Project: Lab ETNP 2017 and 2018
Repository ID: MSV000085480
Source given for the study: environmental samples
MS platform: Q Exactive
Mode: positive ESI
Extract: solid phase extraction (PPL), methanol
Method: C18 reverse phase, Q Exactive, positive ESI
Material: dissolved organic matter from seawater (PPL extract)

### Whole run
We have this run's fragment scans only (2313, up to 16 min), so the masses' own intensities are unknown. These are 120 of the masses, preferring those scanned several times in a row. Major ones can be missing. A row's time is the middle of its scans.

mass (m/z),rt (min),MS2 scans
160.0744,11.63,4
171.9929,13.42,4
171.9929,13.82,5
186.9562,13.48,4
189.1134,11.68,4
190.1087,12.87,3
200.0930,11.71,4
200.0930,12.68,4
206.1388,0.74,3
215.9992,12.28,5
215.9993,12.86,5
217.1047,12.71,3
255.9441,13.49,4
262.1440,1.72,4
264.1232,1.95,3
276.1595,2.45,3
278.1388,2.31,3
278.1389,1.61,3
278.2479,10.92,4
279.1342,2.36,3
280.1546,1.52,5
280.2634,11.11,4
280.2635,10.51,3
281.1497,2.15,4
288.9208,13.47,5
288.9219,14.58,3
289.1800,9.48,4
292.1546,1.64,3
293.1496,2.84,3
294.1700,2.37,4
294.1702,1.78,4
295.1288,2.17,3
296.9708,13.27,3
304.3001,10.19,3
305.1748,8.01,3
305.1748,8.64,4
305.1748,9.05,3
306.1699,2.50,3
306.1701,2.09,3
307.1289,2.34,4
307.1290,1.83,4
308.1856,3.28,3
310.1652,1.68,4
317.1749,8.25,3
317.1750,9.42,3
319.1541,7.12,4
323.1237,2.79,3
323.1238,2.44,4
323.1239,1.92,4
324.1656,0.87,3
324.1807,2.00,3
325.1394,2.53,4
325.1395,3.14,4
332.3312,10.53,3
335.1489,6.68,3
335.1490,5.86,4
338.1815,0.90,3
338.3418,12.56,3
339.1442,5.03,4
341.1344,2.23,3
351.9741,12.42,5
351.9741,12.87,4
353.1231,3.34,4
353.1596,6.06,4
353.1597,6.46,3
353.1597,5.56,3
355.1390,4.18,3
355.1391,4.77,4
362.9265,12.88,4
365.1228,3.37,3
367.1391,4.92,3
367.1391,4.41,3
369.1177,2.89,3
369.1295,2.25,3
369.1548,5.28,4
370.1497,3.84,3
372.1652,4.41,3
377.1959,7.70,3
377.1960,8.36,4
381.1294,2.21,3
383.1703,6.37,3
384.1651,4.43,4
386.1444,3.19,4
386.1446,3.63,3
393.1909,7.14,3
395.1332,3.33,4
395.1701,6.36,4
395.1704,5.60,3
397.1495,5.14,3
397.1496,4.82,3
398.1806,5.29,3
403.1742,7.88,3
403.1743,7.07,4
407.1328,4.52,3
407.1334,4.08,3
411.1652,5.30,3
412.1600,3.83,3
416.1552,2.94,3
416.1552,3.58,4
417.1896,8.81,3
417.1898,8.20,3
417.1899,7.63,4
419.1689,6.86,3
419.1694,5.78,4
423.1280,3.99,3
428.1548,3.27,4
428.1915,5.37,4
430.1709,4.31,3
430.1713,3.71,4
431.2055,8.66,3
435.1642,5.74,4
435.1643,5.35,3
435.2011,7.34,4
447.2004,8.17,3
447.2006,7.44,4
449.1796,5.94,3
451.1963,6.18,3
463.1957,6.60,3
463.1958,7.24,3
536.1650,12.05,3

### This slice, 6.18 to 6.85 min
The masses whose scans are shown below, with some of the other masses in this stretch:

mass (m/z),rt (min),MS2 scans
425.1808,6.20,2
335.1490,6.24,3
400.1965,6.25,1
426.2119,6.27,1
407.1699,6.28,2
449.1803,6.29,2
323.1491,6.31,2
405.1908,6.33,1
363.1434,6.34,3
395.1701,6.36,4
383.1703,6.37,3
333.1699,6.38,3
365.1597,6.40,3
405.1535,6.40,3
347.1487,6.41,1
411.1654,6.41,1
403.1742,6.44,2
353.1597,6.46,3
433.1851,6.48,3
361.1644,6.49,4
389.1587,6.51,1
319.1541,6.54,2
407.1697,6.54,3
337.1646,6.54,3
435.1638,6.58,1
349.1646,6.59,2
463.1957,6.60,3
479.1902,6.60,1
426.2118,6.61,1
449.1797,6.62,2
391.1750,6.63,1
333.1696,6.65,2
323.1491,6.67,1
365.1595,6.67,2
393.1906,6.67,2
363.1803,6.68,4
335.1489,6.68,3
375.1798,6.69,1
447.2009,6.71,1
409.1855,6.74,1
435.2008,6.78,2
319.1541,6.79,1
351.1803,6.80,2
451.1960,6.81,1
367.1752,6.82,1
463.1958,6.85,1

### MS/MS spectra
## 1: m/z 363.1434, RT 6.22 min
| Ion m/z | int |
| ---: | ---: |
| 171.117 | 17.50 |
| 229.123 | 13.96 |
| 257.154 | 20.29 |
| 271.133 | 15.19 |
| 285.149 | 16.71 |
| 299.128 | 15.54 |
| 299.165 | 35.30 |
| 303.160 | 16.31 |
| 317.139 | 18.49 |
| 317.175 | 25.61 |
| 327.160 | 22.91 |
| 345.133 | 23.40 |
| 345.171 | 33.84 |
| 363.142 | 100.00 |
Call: Likely formula C19H22O7 ([M+H]+, ion C19H23O7+).
Annotated peaks: 363.142 = C19H23O7+ precursor; 345.133 = C19H21O6+ loss of H2O; 317.139 = C18H21O5+ loss of CH2O2; 299.128 = C18H19O4+ loss of CH2O2 + H2O; 285.149 = C18H21O3+ loss of CH2O4; 271.133 = C17H19O3+ loss of C2H4O4; 257.154 = C17H21O2+; 229.123 = C15H17O2+; 171.117 = C13H15+

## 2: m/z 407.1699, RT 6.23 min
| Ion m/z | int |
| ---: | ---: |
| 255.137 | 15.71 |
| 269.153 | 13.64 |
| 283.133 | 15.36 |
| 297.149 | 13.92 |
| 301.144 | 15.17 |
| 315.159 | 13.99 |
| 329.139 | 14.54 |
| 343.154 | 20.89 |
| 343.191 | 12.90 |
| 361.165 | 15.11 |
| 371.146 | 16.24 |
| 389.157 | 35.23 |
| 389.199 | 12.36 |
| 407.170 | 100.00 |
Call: Likely formula C21H26O8 ([M+H]+, ion C21H27O8+).
Annotated peaks: 407.170 = C21H27O8+ precursor; 361.165 = C20H25O6+ loss of CH2O2; 343.154 = C20H23O5+ loss of CH2O2 + H2O; 329.139 = C19H21O5+ loss of C2H6O3; 315.159 = C19H23O4+ loss of C2H4O4; 301.144 = C18H21O4+; 297.149 = C19H21O3+; 283.133 = C18H19O3+; 269.153 = C18H21O2+

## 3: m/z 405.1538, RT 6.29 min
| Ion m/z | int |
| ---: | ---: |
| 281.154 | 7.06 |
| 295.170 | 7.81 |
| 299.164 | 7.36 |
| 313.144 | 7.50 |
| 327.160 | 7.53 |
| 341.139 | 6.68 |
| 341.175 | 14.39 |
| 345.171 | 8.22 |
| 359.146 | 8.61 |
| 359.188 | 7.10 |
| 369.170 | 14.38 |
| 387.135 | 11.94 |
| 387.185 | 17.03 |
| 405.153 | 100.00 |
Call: Ion formula probably C21H25O8+. This scan alone may not settle the call.
Annotated peaks: 405.153 = C21H25O8+ precursor; 341.139 = C20H21O5+ loss of CH2O2 + H2O; 327.160 = C20H23O4+ loss of CH2O4; 313.144 = C19H21O4+ loss of C2H4O4; 299.164 = C19H23O3+; 281.154 = C19H21O2+

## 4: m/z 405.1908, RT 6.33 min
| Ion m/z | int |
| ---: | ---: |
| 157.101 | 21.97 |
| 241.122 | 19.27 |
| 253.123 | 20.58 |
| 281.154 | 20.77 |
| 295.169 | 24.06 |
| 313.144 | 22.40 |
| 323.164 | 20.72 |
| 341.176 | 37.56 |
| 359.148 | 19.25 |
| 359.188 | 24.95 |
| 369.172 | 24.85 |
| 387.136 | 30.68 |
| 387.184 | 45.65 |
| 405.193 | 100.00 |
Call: Likely formula C22H28O7 ([M+H]+, ion C22H29O7+).
Annotated peaks: 405.193 = C22H29O7+ precursor; 359.148 = C20H23O6+ loss of C2H6O; 341.176 = C21H25O4+ loss of CH2O2 + H2O; 323.164 = C21H23O3+; 313.144 = C19H21O4+ loss of C3H8O3; 295.169 = C20H23O2+; 281.154 = C19H21O2+; 253.123 = C17H17O2+; 241.122 = C16H17O2+

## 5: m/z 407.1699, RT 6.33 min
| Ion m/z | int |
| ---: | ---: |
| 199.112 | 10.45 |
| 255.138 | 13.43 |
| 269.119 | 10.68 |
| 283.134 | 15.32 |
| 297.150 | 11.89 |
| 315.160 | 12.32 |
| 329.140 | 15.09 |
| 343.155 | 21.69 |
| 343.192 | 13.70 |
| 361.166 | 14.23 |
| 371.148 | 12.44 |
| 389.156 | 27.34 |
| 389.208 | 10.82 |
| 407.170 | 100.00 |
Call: Likely formula C21H26O8 ([M+H]+, ion C21H27O8+).
Annotated peaks: 407.170 = C21H27O8+ precursor; 371.148 = C21H23O6+ loss of 2 H2O; 361.166 = C20H25O6+ loss of CH2O2; 343.155 = C20H23O5+ loss of CH2O2 + H2O; 315.160 = C19H23O4+ loss of C2H4O4; 255.138 = C17H19O2+; 199.112 = C14H15O+

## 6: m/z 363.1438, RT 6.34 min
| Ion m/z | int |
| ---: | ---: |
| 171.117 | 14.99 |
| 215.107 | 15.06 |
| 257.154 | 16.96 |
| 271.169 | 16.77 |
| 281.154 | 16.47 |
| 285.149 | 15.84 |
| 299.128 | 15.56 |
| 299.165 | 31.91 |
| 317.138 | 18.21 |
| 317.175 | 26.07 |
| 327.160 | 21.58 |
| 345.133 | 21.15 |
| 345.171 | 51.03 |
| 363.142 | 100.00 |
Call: Likely formula C19H22O7 ([M+H]+, ion C19H23O7+).
Annotated peaks: 363.142 = C19H23O7+ precursor; 345.133 = C19H21O6+ loss of H2O; 317.138 = C18H21O5+ loss of CH2O2; 299.128 = C18H19O4+ loss of CH2O2 + H2O; 285.149 = C18H21O3+ loss of CH2O4; 257.154 = C17H21O2+; 215.107 = C14H15O2+; 171.117 = C13H15+

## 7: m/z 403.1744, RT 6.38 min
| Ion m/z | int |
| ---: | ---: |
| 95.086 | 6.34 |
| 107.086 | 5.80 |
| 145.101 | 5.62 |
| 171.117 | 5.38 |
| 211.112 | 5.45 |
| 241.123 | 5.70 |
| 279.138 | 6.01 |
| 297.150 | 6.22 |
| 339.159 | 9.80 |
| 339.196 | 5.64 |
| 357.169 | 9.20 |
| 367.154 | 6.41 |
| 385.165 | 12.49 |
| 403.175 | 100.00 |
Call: Composition C22H27O7+; not identified further. This scan alone may not settle the call.
Annotated peaks: 403.175 = C22H27O7+ precursor; 385.165 = C22H25O6+ loss of H2O; 367.154 = C22H23O5+ loss of 2 H2O; 357.169 = C21H25O5+ loss of CH2O2; 339.159 = C21H23O4+ loss of CH2O2 + H2O; 297.150 = C19H21O3+; 279.138 = C19H19O2+; 241.123 = C16H17O2+; 211.112 = C15H15O+; 171.117 = C13H15+; 145.101 = C11H13+; 107.086 = C8H11+; 95.086 = C7H11+

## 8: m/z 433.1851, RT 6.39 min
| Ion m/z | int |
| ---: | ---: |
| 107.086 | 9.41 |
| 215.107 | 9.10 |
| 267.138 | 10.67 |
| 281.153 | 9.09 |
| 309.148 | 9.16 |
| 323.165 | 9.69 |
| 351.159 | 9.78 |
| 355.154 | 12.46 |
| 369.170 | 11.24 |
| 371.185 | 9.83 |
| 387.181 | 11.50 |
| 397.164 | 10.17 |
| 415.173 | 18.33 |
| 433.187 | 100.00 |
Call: Likely formula C23H28O8 ([M+H]+, ion C23H29O8+).
Annotated peaks: 433.187 = C23H29O8+ precursor; 397.164 = C23H25O6+ loss of 2 H2O; 387.181 = C22H27O6+ loss of CH2O2; 371.185 = C22H27O5+ loss of CH2O3; 369.170 = C22H25O5+ loss of CH2O2 + H2O; 355.154 = C21H23O5+ loss of C2H6O3; 351.159 = C22H23O4+; 323.165 = C21H23O3+; 309.148 = C20H21O3+; 281.153 = C19H21O2+; 267.138 = C18H19O2+; 215.107 = C14H15O2+; 107.086 = C8H11+

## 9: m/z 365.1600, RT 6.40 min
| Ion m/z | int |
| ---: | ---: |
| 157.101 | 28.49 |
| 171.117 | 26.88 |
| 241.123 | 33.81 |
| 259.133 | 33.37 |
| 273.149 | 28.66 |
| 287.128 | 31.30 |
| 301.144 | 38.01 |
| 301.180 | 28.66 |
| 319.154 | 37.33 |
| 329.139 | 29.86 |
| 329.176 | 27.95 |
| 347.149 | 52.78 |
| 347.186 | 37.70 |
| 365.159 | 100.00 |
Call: Likely formula C19H24O7 ([M+H]+, ion C19H25O7+).
Annotated peaks: 365.159 = C19H25O7+ precursor; 347.149 = C19H23O6+ loss of H2O; 329.139 = C19H21O5+ loss of 2 H2O; 319.154 = C18H23O5+ loss of CH2O2; 301.144 = C18H21O4+ loss of CH2O2 + H2O; 287.128 = C17H19O4+ loss of C2H6O3; 273.149 = C17H21O3+ loss of C2H4O4; 259.133 = C16H19O3+; 241.123 = C16H17O2+; 171.117 = C13H15+

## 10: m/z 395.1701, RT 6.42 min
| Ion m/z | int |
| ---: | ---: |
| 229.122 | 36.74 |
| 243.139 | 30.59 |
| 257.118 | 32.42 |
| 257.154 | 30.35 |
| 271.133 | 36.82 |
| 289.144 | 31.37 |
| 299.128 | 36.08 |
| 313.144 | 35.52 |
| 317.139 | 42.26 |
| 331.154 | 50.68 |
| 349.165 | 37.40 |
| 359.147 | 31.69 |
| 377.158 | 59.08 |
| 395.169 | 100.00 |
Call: Likely formula C20H26O8 ([M+H]+, ion C20H27O8+).
Annotated peaks: 395.169 = C20H27O8+ precursor; 349.165 = C19H25O6+ loss of CH2O2; 331.154 = C19H23O5+ loss of CH2O2 + H2O; 317.139 = C18H21O5+ loss of C2H6O3; 313.144 = C19H21O4+; 299.128 = C18H19O4+; 289.144 = C17H21O4+; 271.133 = C17H19O3+; 257.154 = C17H21O2+; 257.118 = C16H17O3+; 243.139 = C16H19O2+; 229.122 = C15H17O2+

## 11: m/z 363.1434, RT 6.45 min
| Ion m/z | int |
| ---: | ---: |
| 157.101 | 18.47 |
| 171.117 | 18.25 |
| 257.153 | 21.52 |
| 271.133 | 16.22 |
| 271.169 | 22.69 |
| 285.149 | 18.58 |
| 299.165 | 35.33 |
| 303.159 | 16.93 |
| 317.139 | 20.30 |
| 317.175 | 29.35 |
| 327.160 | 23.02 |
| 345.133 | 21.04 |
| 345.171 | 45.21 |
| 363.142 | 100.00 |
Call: Losses from the precursor: H2O to 345.133, CH2O2 to 317.139. Small ions: 171.117 C13H15+.

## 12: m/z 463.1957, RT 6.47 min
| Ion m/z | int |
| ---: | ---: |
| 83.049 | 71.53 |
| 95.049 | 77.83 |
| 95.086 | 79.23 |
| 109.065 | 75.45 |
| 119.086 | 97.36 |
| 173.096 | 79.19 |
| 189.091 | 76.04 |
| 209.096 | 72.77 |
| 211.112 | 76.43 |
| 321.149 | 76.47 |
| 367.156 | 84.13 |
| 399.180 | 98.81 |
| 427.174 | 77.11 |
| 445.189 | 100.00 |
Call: Ion formula probably C24H31O9+.
Annotated peaks: 399.180 = C23H27O6+ loss of CH2O2 + H2O; 321.149 = C21H21O3+; 211.112 = C15H15O+; 209.096 = C15H13O+; 189.091 = C12H13O2+; 119.086 = C9H11+; 109.065 = C7H9O+; 95.086 = C7H11+; 95.049 = C6H7O+; 83.049 = C5H7O+

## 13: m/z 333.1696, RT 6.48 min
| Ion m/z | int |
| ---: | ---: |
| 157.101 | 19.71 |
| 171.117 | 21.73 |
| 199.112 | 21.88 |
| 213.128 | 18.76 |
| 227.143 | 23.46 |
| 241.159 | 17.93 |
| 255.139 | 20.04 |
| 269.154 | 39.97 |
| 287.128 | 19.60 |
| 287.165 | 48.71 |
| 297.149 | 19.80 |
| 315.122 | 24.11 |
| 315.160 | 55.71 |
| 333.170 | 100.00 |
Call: Composition C19H25O5+; not identified further.
Annotated peaks: 333.170 = C19H25O5+ precursor; 315.160 = C19H23O4+ loss of H2O; 297.149 = C19H21O3+ loss of 2 H2O; 287.165 = C18H23O3+ loss of CH2O2; 287.128 = C17H19O4+ loss of C2H6O; 269.154 = C18H21O2+ loss of CH2O2 + H2O; 255.139 = C17H19O2+ loss of C2H6O3; 241.159 = C17H21O+ loss of C2H4O4; 227.143 = C16H19O+; 213.128 = C15H17O+; 199.112 = C14H15O+; 171.117 = C13H15+

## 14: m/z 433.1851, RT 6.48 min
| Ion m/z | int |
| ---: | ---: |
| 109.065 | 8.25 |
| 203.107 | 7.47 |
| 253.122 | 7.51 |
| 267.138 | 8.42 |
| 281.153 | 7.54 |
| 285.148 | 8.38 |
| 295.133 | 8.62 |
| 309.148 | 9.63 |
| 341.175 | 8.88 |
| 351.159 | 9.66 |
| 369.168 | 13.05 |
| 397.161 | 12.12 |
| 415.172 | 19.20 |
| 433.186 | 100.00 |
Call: Likely formula C23H28O8 ([M+H]+, ion C23H29O8+).
Ranked candidates for C23H28O8 [M+H]+: CC1(C)OC(=O)C=CC2(C)C1CC(=O)C1(C)C2CCC2(C)C(C(=O)O)OC(=O)C3OC321, p=0.06; Salvinorin A, COC(=O)C1CC(OC(C)=O)C(=O)C2C1(C)CCC1C(=O)OC(c3ccoc3)CC12C, p=0.05; CC(=O)OC1C2OC(=O)C3c4ccoc4CC(C32)C(C)(C=O)C12OC(C)(O)CC2(C)C, p=0.03; other, p=0.86
Annotated peaks: 433.186 = C23H29O8+ precursor; 351.159 = C22H23O4+; 341.175 = C21H25O4+ loss of C2H4O4; 309.148 = C20H21O3+; 295.133 = C19H19O3+; 285.148 = C18H21O3+; 281.153 = C19H21O2+; 267.138 = C18H19O2+; 253.122 = C17H17O2+; 203.107 = C13H15O2+; 109.065 = C7H9O+

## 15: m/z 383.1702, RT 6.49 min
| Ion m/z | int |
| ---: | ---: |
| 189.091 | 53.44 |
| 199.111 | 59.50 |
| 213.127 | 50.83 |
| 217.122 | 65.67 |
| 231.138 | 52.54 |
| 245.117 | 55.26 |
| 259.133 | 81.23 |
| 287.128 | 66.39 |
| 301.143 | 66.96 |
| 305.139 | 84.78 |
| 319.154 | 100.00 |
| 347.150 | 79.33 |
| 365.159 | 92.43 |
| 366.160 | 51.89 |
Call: Likely formula C19H26O8 ([M+H]+, ion C19H27O8+).
Annotated peaks: 347.150 = C19H23O6+ loss of 2 H2O; 319.154 = C18H23O5+ loss of CH2O2 + H2O; 305.139 = C17H21O5+ loss of C2H6O3; 301.143 = C18H21O4+; 287.128 = C17H19O4+; 259.133 = C16H19O3+; 245.117 = C15H17O3+; 231.138 = C15H19O2+; 217.122 = C14H17O2+; 213.127 = C15H17O+; 199.111 = C14H15O+; 189.091 = C12H13O2+

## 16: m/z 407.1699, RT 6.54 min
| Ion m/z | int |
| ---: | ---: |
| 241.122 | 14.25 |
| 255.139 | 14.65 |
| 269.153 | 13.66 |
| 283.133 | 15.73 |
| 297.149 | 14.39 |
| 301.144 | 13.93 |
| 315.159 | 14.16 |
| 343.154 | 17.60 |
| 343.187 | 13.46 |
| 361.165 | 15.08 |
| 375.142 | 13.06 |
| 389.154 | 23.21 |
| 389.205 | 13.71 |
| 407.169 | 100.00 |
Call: Likely formula C21H26O8 ([M+H]+, ion C21H27O8+).
Annotated peaks: 407.169 = C21H27O8+ precursor; 361.165 = C20H25O6+ loss of CH2O2; 343.154 = C20H23O5+ loss of CH2O2 + H2O; 315.159 = C19H23O4+ loss of C2H4O4; 301.144 = C18H21O4+; 297.149 = C19H21O3+; 283.133 = C18H19O3+; 269.153 = C18H21O2+; 255.139 = C17H19O2+; 241.122 = C16H17O2+

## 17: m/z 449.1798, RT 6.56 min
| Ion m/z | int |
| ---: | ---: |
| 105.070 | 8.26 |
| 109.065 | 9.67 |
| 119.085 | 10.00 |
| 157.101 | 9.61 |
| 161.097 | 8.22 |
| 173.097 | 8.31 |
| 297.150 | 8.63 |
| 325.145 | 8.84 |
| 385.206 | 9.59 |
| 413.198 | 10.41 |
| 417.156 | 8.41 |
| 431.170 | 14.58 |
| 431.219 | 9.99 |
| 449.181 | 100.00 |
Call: Ion formula probably C23H29O9+.
Annotated peaks: 449.181 = C23H29O9+ precursor; 431.170 = C23H27O8+ loss of H2O; 417.156 = C22H25O8+ loss of CH4O; 325.145 = C20H21O4+; 297.150 = C19H21O3+; 161.097 = C11H13O+; 119.085 = C9H11+; 109.065 = C7H9O+; 105.070 = C8H9+

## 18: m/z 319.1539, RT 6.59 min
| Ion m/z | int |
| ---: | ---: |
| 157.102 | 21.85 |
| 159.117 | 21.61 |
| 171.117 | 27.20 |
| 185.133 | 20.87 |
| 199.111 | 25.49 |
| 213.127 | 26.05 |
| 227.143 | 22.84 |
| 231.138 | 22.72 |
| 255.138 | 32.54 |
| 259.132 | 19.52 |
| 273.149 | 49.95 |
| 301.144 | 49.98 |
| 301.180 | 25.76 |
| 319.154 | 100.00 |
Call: Composition C18H23O5+; not identified further.
Annotated peaks: 319.154 = C18H23O5+ precursor; 301.144 = C18H21O4+ loss of H2O; 273.149 = C17H21O3+ loss of CH2O2; 259.132 = C16H19O3+ loss of C2H4O2; 255.138 = C17H19O2+ loss of CH2O2 + H2O; 231.138 = C15H19O2+ loss of C3H4O3; 227.143 = C16H19O+ loss of C2H4O4; 213.127 = C15H17O+; 199.111 = C14H15O+; 185.133 = C14H17+; 171.117 = C13H15+; 159.117 = C12H15+

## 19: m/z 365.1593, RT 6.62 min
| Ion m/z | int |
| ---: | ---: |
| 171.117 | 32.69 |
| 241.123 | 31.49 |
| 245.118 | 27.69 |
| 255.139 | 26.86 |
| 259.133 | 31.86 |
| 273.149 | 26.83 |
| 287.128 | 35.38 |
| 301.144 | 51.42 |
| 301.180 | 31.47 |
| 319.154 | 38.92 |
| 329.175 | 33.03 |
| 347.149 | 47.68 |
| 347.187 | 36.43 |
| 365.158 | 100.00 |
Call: Likely formula C19H24O7 ([M+H]+, ion C19H25O7+).
Annotated peaks: 365.158 = C19H25O7+ precursor; 347.149 = C19H23O6+ loss of H2O; 319.154 = C18H23O5+ loss of CH2O2; 301.144 = C18H21O4+ loss of CH2O2 + H2O; 287.128 = C17H19O4+ loss of C2H6O3; 273.149 = C17H21O3+ loss of C2H4O4; 259.133 = C16H19O3+; 255.139 = C17H19O2+; 245.118 = C15H17O3+; 241.123 = C16H17O2+; 171.117 = C13H15+

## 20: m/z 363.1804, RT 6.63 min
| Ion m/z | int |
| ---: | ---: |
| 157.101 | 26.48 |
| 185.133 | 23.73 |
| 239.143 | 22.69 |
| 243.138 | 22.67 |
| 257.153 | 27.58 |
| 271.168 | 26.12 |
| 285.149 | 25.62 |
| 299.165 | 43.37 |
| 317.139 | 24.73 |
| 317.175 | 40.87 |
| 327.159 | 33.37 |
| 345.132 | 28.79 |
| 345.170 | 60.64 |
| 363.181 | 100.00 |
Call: Composition C20H27O6+; not identified further.
Annotated peaks: 363.181 = C20H27O6+ precursor; 345.170 = C20H25O5+ loss of H2O; 327.159 = C20H23O4+ loss of 2 H2O; 317.175 = C19H25O4+ loss of CH2O2; 317.139 = C18H21O5+ loss of C2H6O; 299.165 = C19H23O3+ loss of CH2O2 + H2O; 285.149 = C18H21O3+ loss of C2H6O3; 257.153 = C17H21O2+; 243.138 = C16H19O2+; 239.143 = C17H19O+; 185.133 = C14H17+

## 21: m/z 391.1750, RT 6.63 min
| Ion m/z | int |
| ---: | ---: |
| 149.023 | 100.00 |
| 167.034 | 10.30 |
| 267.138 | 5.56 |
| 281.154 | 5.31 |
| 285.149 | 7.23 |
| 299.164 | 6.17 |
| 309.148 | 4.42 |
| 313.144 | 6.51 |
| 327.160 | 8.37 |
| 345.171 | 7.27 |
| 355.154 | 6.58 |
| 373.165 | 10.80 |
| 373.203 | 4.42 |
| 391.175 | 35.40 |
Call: Composition C21H27O7+; not identified further.
Annotated peaks: 391.175 = C21H27O7+ precursor; 373.165 = C21H25O6+ loss of H2O; 355.154 = C21H23O5+ loss of 2 H2O; 345.171 = C20H25O5+ loss of CH2O2; 327.160 = C20H23O4+ loss of CH2O2 + H2O; 313.144 = C19H21O4+ loss of C2H6O3; 309.148 = C20H21O3+; 299.164 = C19H23O3+ loss of C2H4O4; 285.149 = C18H21O3+; 281.154 = C19H21O2+; 267.138 = C18H19O2+; 167.034 = C8H7O4+; 149.023 = C8H5O3+

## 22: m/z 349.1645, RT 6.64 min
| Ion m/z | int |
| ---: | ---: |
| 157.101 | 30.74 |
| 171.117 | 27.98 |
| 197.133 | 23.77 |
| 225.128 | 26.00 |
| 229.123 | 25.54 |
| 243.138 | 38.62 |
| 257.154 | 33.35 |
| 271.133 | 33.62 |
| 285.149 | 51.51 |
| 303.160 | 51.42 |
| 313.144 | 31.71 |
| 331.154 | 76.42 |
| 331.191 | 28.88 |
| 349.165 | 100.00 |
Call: Composition C19H25O6+; not identified further.
Annotated peaks: 349.165 = C19H25O6+ precursor; 331.154 = C19H23O5+ loss of H2O; 313.144 = C19H21O4+ loss of 2 H2O; 303.160 = C18H23O4+ loss of CH2O2; 285.149 = C18H21O3+ loss of CH2O2 + H2O; 271.133 = C17H19O3+ loss of C2H6O3; 257.154 = C17H21O2+ loss of C2H4O4; 243.138 = C16H19O2+; 229.123 = C15H17O2+; 225.128 = C16H17O+; 197.133 = C15H17+; 171.117 = C13H15+

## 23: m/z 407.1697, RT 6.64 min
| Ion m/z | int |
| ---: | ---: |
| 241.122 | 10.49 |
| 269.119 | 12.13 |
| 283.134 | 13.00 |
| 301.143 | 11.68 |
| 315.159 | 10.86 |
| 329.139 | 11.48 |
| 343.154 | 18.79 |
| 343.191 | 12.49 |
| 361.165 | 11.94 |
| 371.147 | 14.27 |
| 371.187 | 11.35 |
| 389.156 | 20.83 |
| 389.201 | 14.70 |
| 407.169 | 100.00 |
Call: Likely formula C21H26O8 ([M+H]+, ion C21H27O8+). This scan alone may not settle the call.
Annotated peaks: 407.169 = C21H27O8+ precursor; 361.165 = C20H25O6+ loss of CH2O2; 343.154 = C20H23O5+ loss of CH2O2 + H2O; 329.139 = C19H21O5+ loss of C2H6O3; 315.159 = C19H23O4+ loss of C2H4O4; 301.143 = C18H21O4+; 283.134 = C18H19O3+; 241.122 = C16H17O2+

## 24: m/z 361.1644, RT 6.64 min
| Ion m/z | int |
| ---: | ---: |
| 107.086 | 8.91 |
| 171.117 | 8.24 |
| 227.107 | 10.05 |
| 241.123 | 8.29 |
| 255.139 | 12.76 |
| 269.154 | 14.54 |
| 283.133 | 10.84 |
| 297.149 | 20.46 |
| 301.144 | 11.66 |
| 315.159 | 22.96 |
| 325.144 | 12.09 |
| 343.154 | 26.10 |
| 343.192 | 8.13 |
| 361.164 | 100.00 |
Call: Composition C20H25O6+; not identified further.
Annotated peaks: 361.164 = C20H25O6+ precursor; 343.154 = C20H23O5+ loss of H2O; 325.144 = C20H21O4+ loss of 2 H2O; 315.159 = C19H23O4+ loss of CH2O2; 301.144 = C18H21O4+ loss of C2H4O2; 297.149 = C19H21O3+ loss of CH2O2 + H2O; 283.133 = C18H19O3+ loss of C2H6O3; 269.154 = C18H21O2+ loss of C2H4O4; 255.139 = C17H19O2+; 241.123 = C16H17O2+; 227.107 = C15H15O2+; 171.117 = C13H15+; 107.086 = C8H11+

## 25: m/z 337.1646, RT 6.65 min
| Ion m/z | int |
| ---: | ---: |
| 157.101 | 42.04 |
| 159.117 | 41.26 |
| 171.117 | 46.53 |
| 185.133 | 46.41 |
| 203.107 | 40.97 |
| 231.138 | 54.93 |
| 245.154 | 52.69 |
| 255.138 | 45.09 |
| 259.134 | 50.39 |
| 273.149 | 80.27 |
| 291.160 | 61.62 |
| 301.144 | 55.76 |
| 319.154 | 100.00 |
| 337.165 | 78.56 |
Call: Likely formula C18H24O6 ([M+H]+, ion C18H25O6+).
Annotated peaks: 337.165 = C18H25O6+ precursor; 319.154 = C18H23O5+ loss of H2O; 301.144 = C18H21O4+ loss of 2 H2O; 291.160 = C17H23O4+ loss of CH2O2; 273.149 = C17H21O3+ loss of CH2O2 + H2O; 259.134 = C16H19O3+ loss of C2H6O3; 255.138 = C17H19O2+; 245.154 = C16H21O2+ loss of C2H4O4; 231.138 = C15H19O2+; 203.107 = C13H15O2+; 185.133 = C14H17+; 171.117 = C13H15+; 159.117 = C12H15+

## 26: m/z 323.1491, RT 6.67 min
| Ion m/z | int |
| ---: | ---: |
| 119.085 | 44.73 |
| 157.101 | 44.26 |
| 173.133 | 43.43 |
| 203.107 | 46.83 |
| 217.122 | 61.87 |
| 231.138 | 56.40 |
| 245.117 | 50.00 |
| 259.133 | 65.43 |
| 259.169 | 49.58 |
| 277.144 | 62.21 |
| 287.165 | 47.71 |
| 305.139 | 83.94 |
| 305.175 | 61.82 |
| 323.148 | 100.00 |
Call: Likely formula C17H22O6 ([M+H]+, ion C17H23O6+).
Annotated peaks: 323.148 = C17H23O6+ precursor; 305.139 = C17H21O5+ loss of H2O; 277.144 = C16H21O4+ loss of CH2O2; 259.133 = C16H19O3+ loss of CH2O2 + H2O; 245.117 = C15H17O3+ loss of C2H6O3; 231.138 = C15H19O2+ loss of C2H4O4; 217.122 = C14H17O2+; 203.107 = C13H15O2+; 173.133 = C13H17+; 119.085 = C9H11+

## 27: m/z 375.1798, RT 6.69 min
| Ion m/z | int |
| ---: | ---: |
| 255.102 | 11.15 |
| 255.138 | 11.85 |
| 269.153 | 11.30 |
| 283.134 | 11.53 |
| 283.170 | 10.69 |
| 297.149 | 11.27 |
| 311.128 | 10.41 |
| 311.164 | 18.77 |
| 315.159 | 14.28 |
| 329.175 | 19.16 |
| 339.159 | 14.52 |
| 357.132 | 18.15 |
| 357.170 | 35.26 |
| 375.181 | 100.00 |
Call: Composition C21H27O6+; not identified further.
Annotated peaks: 375.181 = C21H27O6+ precursor; 357.170 = C21H25O5+ loss of H2O; 339.159 = C21H23O4+ loss of 2 H2O; 329.175 = C20H25O4+ loss of CH2O2; 315.159 = C19H23O4+ loss of C2H4O2; 311.164 = C20H23O3+ loss of CH2O2 + H2O; 311.128 = C19H19O4+; 297.149 = C19H21O3+ loss of C2H6O3; 283.170 = C19H23O2+ loss of C2H4O4; 283.134 = C18H19O3+ loss of C3H8O3; 269.153 = C18H21O2+; 255.138 = C17H19O2+; 255.102 = C16H15O3+

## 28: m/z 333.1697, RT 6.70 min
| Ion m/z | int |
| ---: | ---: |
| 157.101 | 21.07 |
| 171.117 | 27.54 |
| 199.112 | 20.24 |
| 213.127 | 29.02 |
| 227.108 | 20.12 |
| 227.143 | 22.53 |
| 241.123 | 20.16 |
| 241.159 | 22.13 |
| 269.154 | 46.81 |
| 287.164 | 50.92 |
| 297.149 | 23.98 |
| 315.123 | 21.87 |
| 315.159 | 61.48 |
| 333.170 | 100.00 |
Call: Composition C19H25O5+; not identified further.
Annotated peaks: 333.170 = C19H25O5+ precursor; 315.159 = C19H23O4+ loss of H2O; 297.149 = C19H21O3+ loss of 2 H2O; 287.164 = C18H23O3+ loss of CH2O2; 269.154 = C18H21O2+ loss of CH2O2 + H2O; 241.159 = C17H21O+ loss of C2H4O4; 241.123 = C16H17O2+ loss of C3H8O3; 227.143 = C16H19O+; 213.127 = C15H17O+; 199.112 = C14H15O+; 171.117 = C13H15+

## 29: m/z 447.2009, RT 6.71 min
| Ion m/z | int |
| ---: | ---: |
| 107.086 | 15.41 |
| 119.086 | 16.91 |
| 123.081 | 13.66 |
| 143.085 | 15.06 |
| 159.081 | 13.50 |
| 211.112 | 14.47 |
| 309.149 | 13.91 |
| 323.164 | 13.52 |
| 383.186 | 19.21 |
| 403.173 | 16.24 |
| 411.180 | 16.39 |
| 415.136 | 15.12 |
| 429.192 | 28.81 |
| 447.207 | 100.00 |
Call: Likely formula C24H30O8 ([M+H]+, ion C24H31O8+).
Annotated peaks: 447.207 = C24H31O8+ precursor; 429.192 = C24H29O7+ loss of H2O; 411.180 = C24H27O6+ loss of 2 H2O; 383.186 = C23H27O5+ loss of CH2O2 + H2O; 323.164 = C21H23O3+; 309.149 = C20H21O3+; 211.112 = C15H15O+; 159.081 = C11H11O+; 143.085 = C11H11+; 123.081 = C8H11O+; 119.086 = C9H11+; 107.086 = C8H11+

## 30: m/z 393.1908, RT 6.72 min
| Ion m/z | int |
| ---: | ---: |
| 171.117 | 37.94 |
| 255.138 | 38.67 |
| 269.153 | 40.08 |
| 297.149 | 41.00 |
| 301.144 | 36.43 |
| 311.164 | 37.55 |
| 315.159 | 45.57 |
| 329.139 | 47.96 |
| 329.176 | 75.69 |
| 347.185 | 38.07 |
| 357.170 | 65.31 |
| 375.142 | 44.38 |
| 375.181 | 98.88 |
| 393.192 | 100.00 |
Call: Likely formula C21H28O7 ([M+H]+, ion C21H29O7+). Likely class: Prenol lipids.
Annotated peaks: 393.192 = C21H29O7+ precursor; 375.181 = C21H27O6+ loss of H2O; 357.170 = C21H25O5+ loss of 2 H2O; 347.185 = C20H27O5+ loss of CH2O2; 329.176 = C20H25O4+ loss of CH2O2 + H2O; 329.139 = C19H21O5+; 315.159 = C19H23O4+ loss of C2H6O3; 311.164 = C20H23O3+; 301.144 = C18H21O4+ loss of C3H8O3; 297.149 = C19H21O3+; 255.138 = C17H19O2+; 171.117 = C13H15+

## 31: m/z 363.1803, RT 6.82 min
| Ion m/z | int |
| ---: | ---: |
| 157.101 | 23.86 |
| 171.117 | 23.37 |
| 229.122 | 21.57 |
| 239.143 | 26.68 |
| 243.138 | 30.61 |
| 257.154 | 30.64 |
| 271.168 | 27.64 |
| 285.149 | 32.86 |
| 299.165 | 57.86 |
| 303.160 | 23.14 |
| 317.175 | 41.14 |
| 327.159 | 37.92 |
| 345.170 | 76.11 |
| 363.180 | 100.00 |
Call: Likely formula C20H26O6 ([M+H]+, ion C20H27O6+).
Annotated peaks: 363.180 = C20H27O6+ precursor; 345.170 = C20H25O5+ loss of H2O; 327.159 = C20H23O4+ loss of 2 H2O; 317.175 = C19H25O4+ loss of CH2O2; 303.160 = C18H23O4+ loss of C2H4O2; 299.165 = C19H23O3+ loss of CH2O2 + H2O; 285.149 = C18H21O3+ loss of C2H6O3; 257.154 = C17H21O2+; 243.138 = C16H19O2+; 239.143 = C17H19O+; 229.122 = C15H17O2+; 171.117 = C13H15+

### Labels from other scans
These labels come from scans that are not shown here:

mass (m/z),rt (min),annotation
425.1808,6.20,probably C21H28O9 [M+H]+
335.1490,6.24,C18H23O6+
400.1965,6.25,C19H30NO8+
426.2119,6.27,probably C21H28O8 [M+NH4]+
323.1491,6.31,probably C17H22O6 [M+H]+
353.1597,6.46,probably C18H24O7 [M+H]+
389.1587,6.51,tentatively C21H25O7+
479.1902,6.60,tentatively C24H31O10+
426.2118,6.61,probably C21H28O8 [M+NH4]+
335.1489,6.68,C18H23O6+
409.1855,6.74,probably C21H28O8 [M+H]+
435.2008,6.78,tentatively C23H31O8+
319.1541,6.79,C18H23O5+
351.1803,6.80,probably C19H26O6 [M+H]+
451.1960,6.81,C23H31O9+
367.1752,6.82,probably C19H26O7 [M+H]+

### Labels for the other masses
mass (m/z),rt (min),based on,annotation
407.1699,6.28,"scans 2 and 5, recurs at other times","probably C21H26O8 [M+H]+ (perhaps background, or a peak's tail)"
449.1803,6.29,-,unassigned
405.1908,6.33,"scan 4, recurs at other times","probably C22H28O7 [M+H]+ (perhaps background, or a peak's tail)"
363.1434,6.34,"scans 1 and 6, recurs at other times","probably C19H22O7 [M+H]+ (perhaps background, or a peak's tail)"
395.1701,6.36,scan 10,probably C20H26O8 [M+H]+
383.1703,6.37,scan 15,probably C19H26O8 [M+H]+
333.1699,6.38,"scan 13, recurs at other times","C19H25O5+ (perhaps background, or a peak's tail)"
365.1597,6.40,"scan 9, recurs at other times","probably C19H24O7 [M+H]+ (perhaps background, or a peak's tail)"
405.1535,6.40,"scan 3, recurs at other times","tentatively C21H25O8+ (perhaps background, or a peak's tail)"
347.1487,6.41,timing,probably [M+H-2H2O]+ of the molecule that gives 383.1703 (C19H26O8)
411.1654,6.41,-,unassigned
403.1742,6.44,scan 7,probably C22H27O7+
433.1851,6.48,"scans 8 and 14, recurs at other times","probably C23H28O8 [M+H]+ (perhaps background, or a peak's tail)"
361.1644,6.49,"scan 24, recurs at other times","C20H25O6+ (perhaps background, or a peak's tail)"
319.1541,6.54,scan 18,C18H23O5+
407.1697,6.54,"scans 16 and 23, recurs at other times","probably C21H26O8 [M+H]+ (perhaps background, or a peak's tail)"
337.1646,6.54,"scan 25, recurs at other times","probably C18H24O6 [M+H]+ (perhaps background, or a peak's tail)"
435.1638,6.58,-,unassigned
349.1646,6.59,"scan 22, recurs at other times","C19H25O6+ (perhaps background, or a peak's tail)"
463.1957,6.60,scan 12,tentatively C24H31O9+
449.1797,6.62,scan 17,tentatively C23H29O9+
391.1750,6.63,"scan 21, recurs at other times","C21H27O7+ (perhaps background, or a peak's tail)"
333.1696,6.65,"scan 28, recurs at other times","C19H25O5+ (perhaps background, or a peak's tail)"
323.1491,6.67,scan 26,probably C17H22O6 [M+H]+
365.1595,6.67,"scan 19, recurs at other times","probably C19H24O7 [M+H]+ (perhaps background, or a peak's tail)"
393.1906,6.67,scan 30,probably C21H28O7 [M+H]+
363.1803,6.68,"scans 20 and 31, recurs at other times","probably C20H26O6 [M+H]+ (perhaps background, or a peak's tail)"
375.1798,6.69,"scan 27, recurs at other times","C21H27O6+ (perhaps background, or a peak's tail)"
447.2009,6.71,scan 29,probably C24H30O8 [M+H]+
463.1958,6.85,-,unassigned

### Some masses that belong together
- At 6.37 min, 2 masses probably come from one molecule, C19H26O8: 383.1703 [M+H]+ and 347.1487 [M+H-2H2O]+.